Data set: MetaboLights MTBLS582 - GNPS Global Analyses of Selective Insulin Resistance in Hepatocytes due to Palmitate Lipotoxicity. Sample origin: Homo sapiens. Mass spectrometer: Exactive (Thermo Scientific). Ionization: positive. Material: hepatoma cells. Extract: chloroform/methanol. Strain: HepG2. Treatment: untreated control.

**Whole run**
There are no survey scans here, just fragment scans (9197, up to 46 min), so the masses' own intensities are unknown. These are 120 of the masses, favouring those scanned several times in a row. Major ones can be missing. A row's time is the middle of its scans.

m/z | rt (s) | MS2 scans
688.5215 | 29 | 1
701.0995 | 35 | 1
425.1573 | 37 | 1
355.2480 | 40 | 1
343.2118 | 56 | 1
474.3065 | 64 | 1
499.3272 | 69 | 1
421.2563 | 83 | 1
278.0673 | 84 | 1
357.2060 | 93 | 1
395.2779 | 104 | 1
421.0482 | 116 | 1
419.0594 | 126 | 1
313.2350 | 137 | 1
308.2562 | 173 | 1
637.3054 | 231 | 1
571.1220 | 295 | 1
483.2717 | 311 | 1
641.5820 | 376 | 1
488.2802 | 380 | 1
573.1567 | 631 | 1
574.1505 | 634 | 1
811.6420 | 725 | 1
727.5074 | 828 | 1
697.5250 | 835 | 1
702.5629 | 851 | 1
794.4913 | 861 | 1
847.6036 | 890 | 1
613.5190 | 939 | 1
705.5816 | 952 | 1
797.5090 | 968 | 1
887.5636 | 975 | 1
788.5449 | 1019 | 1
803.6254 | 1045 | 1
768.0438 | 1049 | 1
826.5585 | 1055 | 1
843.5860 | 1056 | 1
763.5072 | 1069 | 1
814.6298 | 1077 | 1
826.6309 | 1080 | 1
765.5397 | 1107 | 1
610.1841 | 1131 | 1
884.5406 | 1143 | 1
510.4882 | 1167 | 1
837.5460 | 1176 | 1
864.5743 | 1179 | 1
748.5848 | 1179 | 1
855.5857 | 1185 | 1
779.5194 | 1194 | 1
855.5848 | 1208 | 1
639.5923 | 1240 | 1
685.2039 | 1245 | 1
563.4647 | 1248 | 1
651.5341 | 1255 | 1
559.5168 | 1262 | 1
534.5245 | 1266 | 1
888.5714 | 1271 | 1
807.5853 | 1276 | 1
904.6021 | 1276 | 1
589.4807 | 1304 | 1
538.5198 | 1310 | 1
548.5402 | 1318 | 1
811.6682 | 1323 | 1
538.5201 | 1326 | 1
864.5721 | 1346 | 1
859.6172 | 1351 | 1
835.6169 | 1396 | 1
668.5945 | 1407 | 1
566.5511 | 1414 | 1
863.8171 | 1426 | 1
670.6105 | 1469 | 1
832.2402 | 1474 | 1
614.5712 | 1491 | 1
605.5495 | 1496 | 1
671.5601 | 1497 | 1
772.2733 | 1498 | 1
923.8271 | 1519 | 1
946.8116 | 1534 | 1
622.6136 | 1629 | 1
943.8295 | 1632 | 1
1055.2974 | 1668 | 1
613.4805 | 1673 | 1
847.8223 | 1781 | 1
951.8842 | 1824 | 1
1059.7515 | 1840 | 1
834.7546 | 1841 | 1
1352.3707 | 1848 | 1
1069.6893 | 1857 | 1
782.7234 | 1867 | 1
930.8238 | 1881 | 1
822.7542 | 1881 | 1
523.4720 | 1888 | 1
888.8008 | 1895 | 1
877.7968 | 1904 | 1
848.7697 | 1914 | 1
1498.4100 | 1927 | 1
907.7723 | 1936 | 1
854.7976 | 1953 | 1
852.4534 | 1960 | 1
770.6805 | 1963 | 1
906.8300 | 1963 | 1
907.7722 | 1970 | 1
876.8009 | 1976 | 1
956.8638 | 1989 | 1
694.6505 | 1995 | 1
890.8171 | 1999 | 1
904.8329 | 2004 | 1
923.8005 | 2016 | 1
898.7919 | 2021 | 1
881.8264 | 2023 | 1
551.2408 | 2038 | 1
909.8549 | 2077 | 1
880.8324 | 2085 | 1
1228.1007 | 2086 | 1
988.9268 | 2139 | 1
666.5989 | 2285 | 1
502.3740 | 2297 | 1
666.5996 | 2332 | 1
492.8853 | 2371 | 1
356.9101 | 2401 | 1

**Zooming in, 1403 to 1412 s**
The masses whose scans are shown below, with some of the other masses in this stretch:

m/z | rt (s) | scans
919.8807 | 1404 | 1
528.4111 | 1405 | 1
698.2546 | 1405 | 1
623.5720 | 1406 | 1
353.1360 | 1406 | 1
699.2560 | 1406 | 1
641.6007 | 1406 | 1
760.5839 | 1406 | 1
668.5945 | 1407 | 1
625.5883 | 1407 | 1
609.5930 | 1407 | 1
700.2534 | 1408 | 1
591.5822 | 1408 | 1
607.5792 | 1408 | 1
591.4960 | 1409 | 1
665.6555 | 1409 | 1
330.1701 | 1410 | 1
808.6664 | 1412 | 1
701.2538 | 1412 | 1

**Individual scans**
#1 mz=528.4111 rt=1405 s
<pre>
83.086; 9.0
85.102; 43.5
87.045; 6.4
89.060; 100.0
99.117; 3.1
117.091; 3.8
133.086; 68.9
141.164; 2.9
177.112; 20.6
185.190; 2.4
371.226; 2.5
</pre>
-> [M+NH4]+ of C26H54O9; a weak lead is CCCCCCCCCCOCCOCCOCCOCCOCCOCCOCCOCCO or something close to it. Confidence 0.52. Likely class: Organooxygen compounds.
Possible structures for C26H54O9 [M+NH4]+ (probability):
CCCCCCCCCCOCCOCCOCCOCCOCCOCCOCCOCCO (0.47)
CC(C)CCCCCCCOCCOCCOCCOCCOCCOCCOCCOCCO (0.08)
CCCCCC(CCC)COCCOCCOCCOCCOCCOCCOCCOCCO (0.04)
not listed (0.41)
Peak formulas, by exact mass:
m/z 83.086 C6H11+
m/z 85.102 C6H13+
m/z 87.045 C4H7O2+
m/z 89.060 C4H9O2+
m/z 133.086 C6H13O3+

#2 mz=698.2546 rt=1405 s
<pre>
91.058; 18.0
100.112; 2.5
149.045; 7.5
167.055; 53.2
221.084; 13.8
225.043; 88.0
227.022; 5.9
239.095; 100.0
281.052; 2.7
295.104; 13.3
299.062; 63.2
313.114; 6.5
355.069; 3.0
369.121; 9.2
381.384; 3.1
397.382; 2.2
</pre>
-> Reads as siloxane background ion. Confidence 0.95.

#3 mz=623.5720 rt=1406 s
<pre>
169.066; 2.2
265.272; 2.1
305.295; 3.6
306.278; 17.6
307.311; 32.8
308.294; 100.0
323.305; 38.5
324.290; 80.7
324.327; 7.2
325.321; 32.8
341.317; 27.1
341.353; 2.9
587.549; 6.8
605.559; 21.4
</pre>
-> Ion C38H75N2O4+, likely [M+H]+ of C38H74N2O4; structure open.

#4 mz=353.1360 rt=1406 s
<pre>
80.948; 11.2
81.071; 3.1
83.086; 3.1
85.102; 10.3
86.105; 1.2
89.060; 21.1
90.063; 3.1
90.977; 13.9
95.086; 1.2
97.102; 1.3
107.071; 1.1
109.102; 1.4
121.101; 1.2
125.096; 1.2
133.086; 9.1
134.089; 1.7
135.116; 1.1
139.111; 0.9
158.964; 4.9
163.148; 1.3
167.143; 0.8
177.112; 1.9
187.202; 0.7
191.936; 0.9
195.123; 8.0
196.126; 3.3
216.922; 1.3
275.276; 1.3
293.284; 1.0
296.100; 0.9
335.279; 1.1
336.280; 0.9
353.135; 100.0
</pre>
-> Small ions: 125.096 C8H13O+, 121.101 C9H13+, 109.102 C8H13+, 107.071 C4H11O3+, 97.102 C7H13+, 95.086 C7H11+, 89.060 C4H9O2+, 85.102 C6H13+, 83.086 C6H11+, 81.071 C6H9+. Possible markers: 89.060 (polyethylene glycol unit). No confident formula. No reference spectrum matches.

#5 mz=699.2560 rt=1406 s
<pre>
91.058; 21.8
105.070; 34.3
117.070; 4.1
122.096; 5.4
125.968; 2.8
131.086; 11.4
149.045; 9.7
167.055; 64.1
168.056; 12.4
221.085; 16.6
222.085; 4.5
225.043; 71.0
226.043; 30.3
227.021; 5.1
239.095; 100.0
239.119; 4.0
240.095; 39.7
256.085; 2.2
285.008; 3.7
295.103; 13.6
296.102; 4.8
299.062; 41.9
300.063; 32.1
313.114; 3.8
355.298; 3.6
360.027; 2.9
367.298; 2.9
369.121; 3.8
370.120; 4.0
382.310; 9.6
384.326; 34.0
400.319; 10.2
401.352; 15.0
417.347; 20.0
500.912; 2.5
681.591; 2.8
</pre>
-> Small ions: 149.045 C5H9O5+, 131.086 C10H11+, 122.096 C8H12N+, 105.070 C8H9+. No confident formula. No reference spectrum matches.

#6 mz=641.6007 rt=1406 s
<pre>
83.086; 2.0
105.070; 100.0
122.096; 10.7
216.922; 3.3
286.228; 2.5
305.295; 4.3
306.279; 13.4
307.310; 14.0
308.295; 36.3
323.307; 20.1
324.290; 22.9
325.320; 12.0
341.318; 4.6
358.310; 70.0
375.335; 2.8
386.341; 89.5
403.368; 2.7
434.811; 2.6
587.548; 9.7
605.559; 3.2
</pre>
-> Small ions: 122.096 C8H12N+, 105.070 C8H9+. No confident formula. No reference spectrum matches.

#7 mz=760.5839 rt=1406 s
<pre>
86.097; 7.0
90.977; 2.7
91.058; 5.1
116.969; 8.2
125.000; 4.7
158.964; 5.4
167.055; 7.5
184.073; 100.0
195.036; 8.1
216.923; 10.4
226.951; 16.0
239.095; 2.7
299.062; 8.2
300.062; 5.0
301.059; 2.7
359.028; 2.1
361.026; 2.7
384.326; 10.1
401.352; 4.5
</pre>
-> PC 34:1, C42H82NO8P, [M+H]+; phosphatidylcholine by its class-specific fragments.
Peak formulas, by exact mass:
m/z 86.097 C5H12N+
m/z 125.000 C2H6O4P+
m/z 184.073 C5H15NO4P+
m/z 384.326 C26H42NO+

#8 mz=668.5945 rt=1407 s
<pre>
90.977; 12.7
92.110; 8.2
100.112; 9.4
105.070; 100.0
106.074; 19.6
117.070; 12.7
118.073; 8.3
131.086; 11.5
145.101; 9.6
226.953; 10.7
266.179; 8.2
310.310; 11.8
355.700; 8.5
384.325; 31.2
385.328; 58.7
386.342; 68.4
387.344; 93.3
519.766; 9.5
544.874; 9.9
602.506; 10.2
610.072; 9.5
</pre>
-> Probably Cer 42:3;O2, C42H79NO3, as [M+Na]+. Another ion of the same compound would help confirm this. Confidence 0.73.
Peak formulas, by exact mass:
m/z 100.112 C6H14N+
m/z 105.070 C8H9+
m/z 117.070 C9H9+
m/z 131.086 C10H11+
m/z 145.101 C11H13+
m/z 384.325 C24H43NNaO+
m/z 386.342 C24H45NNaO+

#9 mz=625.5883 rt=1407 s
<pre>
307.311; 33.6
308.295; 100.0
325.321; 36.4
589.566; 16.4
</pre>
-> Ion formula C38H77N2O4+; adduct and structure open.

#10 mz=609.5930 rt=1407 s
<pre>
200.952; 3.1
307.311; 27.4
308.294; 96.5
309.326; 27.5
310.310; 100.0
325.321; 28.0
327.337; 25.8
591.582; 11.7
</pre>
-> Ion formula C38H77N2O3+; adduct and structure open.

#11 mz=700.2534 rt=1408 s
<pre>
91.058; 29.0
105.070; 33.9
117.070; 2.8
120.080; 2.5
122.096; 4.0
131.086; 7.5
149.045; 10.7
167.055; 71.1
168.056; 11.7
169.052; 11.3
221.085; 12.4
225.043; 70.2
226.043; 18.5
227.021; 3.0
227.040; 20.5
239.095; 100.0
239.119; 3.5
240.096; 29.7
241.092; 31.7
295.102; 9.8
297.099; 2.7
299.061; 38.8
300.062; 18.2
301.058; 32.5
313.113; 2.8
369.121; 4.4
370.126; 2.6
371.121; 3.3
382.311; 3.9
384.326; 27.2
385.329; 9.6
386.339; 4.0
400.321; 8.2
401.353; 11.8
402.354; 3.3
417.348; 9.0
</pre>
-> Small ions: 149.045 C5H9O5+, 131.086 C10H11+, 105.070 C8H9+. No confident formula. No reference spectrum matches.

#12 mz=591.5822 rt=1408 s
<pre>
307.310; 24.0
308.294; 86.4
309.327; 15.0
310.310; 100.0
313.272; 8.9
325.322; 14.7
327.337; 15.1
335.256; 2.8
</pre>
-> Ion C38H75N2O2+, likely [M+H]+ of C38H74N2O2; structure open.

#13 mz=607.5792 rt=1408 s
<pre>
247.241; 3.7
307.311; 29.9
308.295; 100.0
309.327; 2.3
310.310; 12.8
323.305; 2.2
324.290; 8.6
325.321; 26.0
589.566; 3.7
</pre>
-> Ion C38H75N2O3+, likely [M+H]+ of C38H74N2O3; structure open.

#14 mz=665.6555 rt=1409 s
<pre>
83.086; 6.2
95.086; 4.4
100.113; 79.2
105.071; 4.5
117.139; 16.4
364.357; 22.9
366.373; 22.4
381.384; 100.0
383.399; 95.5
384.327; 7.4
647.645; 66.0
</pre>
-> Ion C42H85N2O3+, likely [M+H]+ of C42H84N2O3; structure open.

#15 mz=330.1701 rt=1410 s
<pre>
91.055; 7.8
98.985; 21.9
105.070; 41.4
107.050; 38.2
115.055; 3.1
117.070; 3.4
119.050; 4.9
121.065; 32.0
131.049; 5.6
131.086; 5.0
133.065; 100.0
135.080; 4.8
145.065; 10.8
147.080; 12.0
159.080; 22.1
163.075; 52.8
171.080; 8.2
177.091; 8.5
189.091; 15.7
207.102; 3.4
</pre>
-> [M+NH4]+ of C19H20O4; a weak lead is c1cc(OCC2CO2)ccc1Cc1ccc(OCC2CO2)cc1 or something close to it. Confidence 0.57.
Possible structures for C19H20O4 [M+NH4]+ (probability):
c1cc(OCC2CO2)ccc1Cc1ccc(OCC2CO2)cc1 (0.18)
c1ccc(OCC2CO2)c(Cc2ccccc2OCC2CO2)c1 (0.12)
c1ccc(OCC2CO2)c(Cc2ccc(OCC3CO3)cc2)c1 (0.07)
not listed (0.63)
Peak formulas, by exact mass:
m/z 91.055 C7H7+
m/z 105.070 C8H9+
m/z 107.050 C7H7O+
m/z 119.050 C8H7O+
m/z 121.065 C8H9O+
m/z 131.049 C9H7O+
m/z 131.086 C10H11+
m/z 133.065 C9H9O+
m/z 135.080 C9H11O+
m/z 145.065 C10H9O+
m/z 147.080 C10H11O+
m/z 159.080 C11H11O+
m/z 163.075 C10H11O2+
m/z 171.080 C12H11O+
m/z 177.091 C11H13O2+
m/z 189.091 C12H13O2+

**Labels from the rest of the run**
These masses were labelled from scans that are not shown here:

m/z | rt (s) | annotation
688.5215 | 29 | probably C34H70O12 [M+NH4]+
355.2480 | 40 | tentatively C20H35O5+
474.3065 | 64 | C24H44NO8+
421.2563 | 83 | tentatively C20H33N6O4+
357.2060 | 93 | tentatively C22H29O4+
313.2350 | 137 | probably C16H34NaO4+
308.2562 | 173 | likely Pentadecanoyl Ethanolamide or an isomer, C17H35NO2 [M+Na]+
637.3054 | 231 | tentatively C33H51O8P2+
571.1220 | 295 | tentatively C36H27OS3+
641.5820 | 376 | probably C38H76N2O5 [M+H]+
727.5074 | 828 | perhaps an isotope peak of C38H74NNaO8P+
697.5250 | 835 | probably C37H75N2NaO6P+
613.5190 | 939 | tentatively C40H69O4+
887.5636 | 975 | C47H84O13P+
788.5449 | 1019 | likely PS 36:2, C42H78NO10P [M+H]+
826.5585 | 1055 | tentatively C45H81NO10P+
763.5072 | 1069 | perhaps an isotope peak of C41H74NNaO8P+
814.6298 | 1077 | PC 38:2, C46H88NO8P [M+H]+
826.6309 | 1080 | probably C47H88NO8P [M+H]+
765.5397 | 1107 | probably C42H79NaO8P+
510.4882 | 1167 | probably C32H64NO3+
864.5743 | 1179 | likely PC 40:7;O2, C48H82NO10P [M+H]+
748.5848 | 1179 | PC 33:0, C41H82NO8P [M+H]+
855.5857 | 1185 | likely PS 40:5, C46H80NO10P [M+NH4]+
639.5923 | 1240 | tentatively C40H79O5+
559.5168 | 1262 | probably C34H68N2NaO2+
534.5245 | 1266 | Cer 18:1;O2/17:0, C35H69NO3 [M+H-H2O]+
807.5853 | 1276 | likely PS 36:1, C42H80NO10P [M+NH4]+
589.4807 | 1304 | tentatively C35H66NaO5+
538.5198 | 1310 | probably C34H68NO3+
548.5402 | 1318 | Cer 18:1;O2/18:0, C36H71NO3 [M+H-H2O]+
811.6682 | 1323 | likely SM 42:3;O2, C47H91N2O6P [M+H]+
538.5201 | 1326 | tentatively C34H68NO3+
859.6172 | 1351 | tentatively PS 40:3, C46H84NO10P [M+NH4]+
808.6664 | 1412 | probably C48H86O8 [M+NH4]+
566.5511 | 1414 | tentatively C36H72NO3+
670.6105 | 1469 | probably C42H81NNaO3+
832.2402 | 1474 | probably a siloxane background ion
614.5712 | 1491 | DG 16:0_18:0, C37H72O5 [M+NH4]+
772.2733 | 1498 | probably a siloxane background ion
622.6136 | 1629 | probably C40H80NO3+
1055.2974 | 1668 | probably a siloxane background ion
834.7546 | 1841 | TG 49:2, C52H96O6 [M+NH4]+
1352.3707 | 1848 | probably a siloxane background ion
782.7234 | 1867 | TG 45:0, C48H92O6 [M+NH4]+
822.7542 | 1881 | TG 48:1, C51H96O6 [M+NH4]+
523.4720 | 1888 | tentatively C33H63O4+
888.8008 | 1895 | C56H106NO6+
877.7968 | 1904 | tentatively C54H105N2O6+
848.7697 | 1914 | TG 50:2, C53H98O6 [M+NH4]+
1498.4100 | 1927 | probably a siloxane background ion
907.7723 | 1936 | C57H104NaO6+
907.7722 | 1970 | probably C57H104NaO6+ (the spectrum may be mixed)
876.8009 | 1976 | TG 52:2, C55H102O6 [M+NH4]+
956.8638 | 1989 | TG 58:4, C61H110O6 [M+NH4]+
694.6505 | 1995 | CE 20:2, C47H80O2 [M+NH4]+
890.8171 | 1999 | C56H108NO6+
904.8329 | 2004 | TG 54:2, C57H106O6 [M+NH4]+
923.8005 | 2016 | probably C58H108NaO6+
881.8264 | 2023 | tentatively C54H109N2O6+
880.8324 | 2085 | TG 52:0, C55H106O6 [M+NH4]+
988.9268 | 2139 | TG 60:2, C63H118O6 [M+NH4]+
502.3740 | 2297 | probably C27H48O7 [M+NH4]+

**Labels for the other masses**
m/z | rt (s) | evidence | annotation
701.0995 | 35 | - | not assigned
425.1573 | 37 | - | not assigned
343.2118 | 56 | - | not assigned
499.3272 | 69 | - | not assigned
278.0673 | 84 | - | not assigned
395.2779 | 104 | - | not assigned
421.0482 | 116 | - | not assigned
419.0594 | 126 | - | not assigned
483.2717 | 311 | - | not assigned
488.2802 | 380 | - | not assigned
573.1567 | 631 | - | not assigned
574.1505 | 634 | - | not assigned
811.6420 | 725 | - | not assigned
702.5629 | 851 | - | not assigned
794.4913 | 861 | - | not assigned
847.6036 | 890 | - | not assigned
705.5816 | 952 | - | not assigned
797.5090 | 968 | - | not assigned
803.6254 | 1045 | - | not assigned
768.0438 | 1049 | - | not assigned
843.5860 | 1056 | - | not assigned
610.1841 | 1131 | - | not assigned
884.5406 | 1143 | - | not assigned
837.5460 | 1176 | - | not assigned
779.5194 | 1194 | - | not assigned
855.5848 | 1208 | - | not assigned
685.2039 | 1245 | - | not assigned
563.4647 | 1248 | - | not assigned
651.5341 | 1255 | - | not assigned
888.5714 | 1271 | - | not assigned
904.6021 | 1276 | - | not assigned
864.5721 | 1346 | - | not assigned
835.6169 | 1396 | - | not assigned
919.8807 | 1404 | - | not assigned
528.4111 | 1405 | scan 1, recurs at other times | tentatively CCCCCCCCCCOCCOCCOCCOCCOCCOCCOCCOCCO or an isomer, C26H54O9 [M+NH4]+, usually a lab contaminant (perhaps background, or a peak's tail)
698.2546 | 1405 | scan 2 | probably a siloxane background ion
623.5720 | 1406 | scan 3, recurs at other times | probably C38H74N2O4 [M+H]+ (perhaps background, or a peak's tail)
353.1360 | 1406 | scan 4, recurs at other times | not assigned (perhaps background, or a peak's tail)
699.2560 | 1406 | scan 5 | not assigned
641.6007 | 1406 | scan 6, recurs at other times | not assigned (perhaps background, or a peak's tail)
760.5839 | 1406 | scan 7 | PC 34:1, C42H82NO8P [M+H]+
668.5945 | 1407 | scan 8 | likely Cer 42:3;O2, C42H79NO3 [M+Na]+
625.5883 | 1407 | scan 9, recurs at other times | probably C38H77N2O4+ (perhaps background, or a peak's tail)
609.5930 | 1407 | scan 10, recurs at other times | probably C38H77N2O3+ (perhaps background, or a peak's tail)
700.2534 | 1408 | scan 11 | not assigned
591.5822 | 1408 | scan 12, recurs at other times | probably C38H74N2O2 [M+H]+ (perhaps background, or a peak's tail)
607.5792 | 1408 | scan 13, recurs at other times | probably C38H74N2O3 [M+H]+ (perhaps background, or a peak's tail)
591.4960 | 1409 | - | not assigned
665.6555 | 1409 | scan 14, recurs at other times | probably C42H84N2O3 [M+H]+ (perhaps background, or a peak's tail)
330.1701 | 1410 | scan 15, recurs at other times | tentatively c1cc(OCC2CO2)ccc1Cc1ccc(OCC2CO2)cc1 or an isomer, C19H20O4 [M+NH4]+, usually a lab contaminant (perhaps background, or a peak's tail)
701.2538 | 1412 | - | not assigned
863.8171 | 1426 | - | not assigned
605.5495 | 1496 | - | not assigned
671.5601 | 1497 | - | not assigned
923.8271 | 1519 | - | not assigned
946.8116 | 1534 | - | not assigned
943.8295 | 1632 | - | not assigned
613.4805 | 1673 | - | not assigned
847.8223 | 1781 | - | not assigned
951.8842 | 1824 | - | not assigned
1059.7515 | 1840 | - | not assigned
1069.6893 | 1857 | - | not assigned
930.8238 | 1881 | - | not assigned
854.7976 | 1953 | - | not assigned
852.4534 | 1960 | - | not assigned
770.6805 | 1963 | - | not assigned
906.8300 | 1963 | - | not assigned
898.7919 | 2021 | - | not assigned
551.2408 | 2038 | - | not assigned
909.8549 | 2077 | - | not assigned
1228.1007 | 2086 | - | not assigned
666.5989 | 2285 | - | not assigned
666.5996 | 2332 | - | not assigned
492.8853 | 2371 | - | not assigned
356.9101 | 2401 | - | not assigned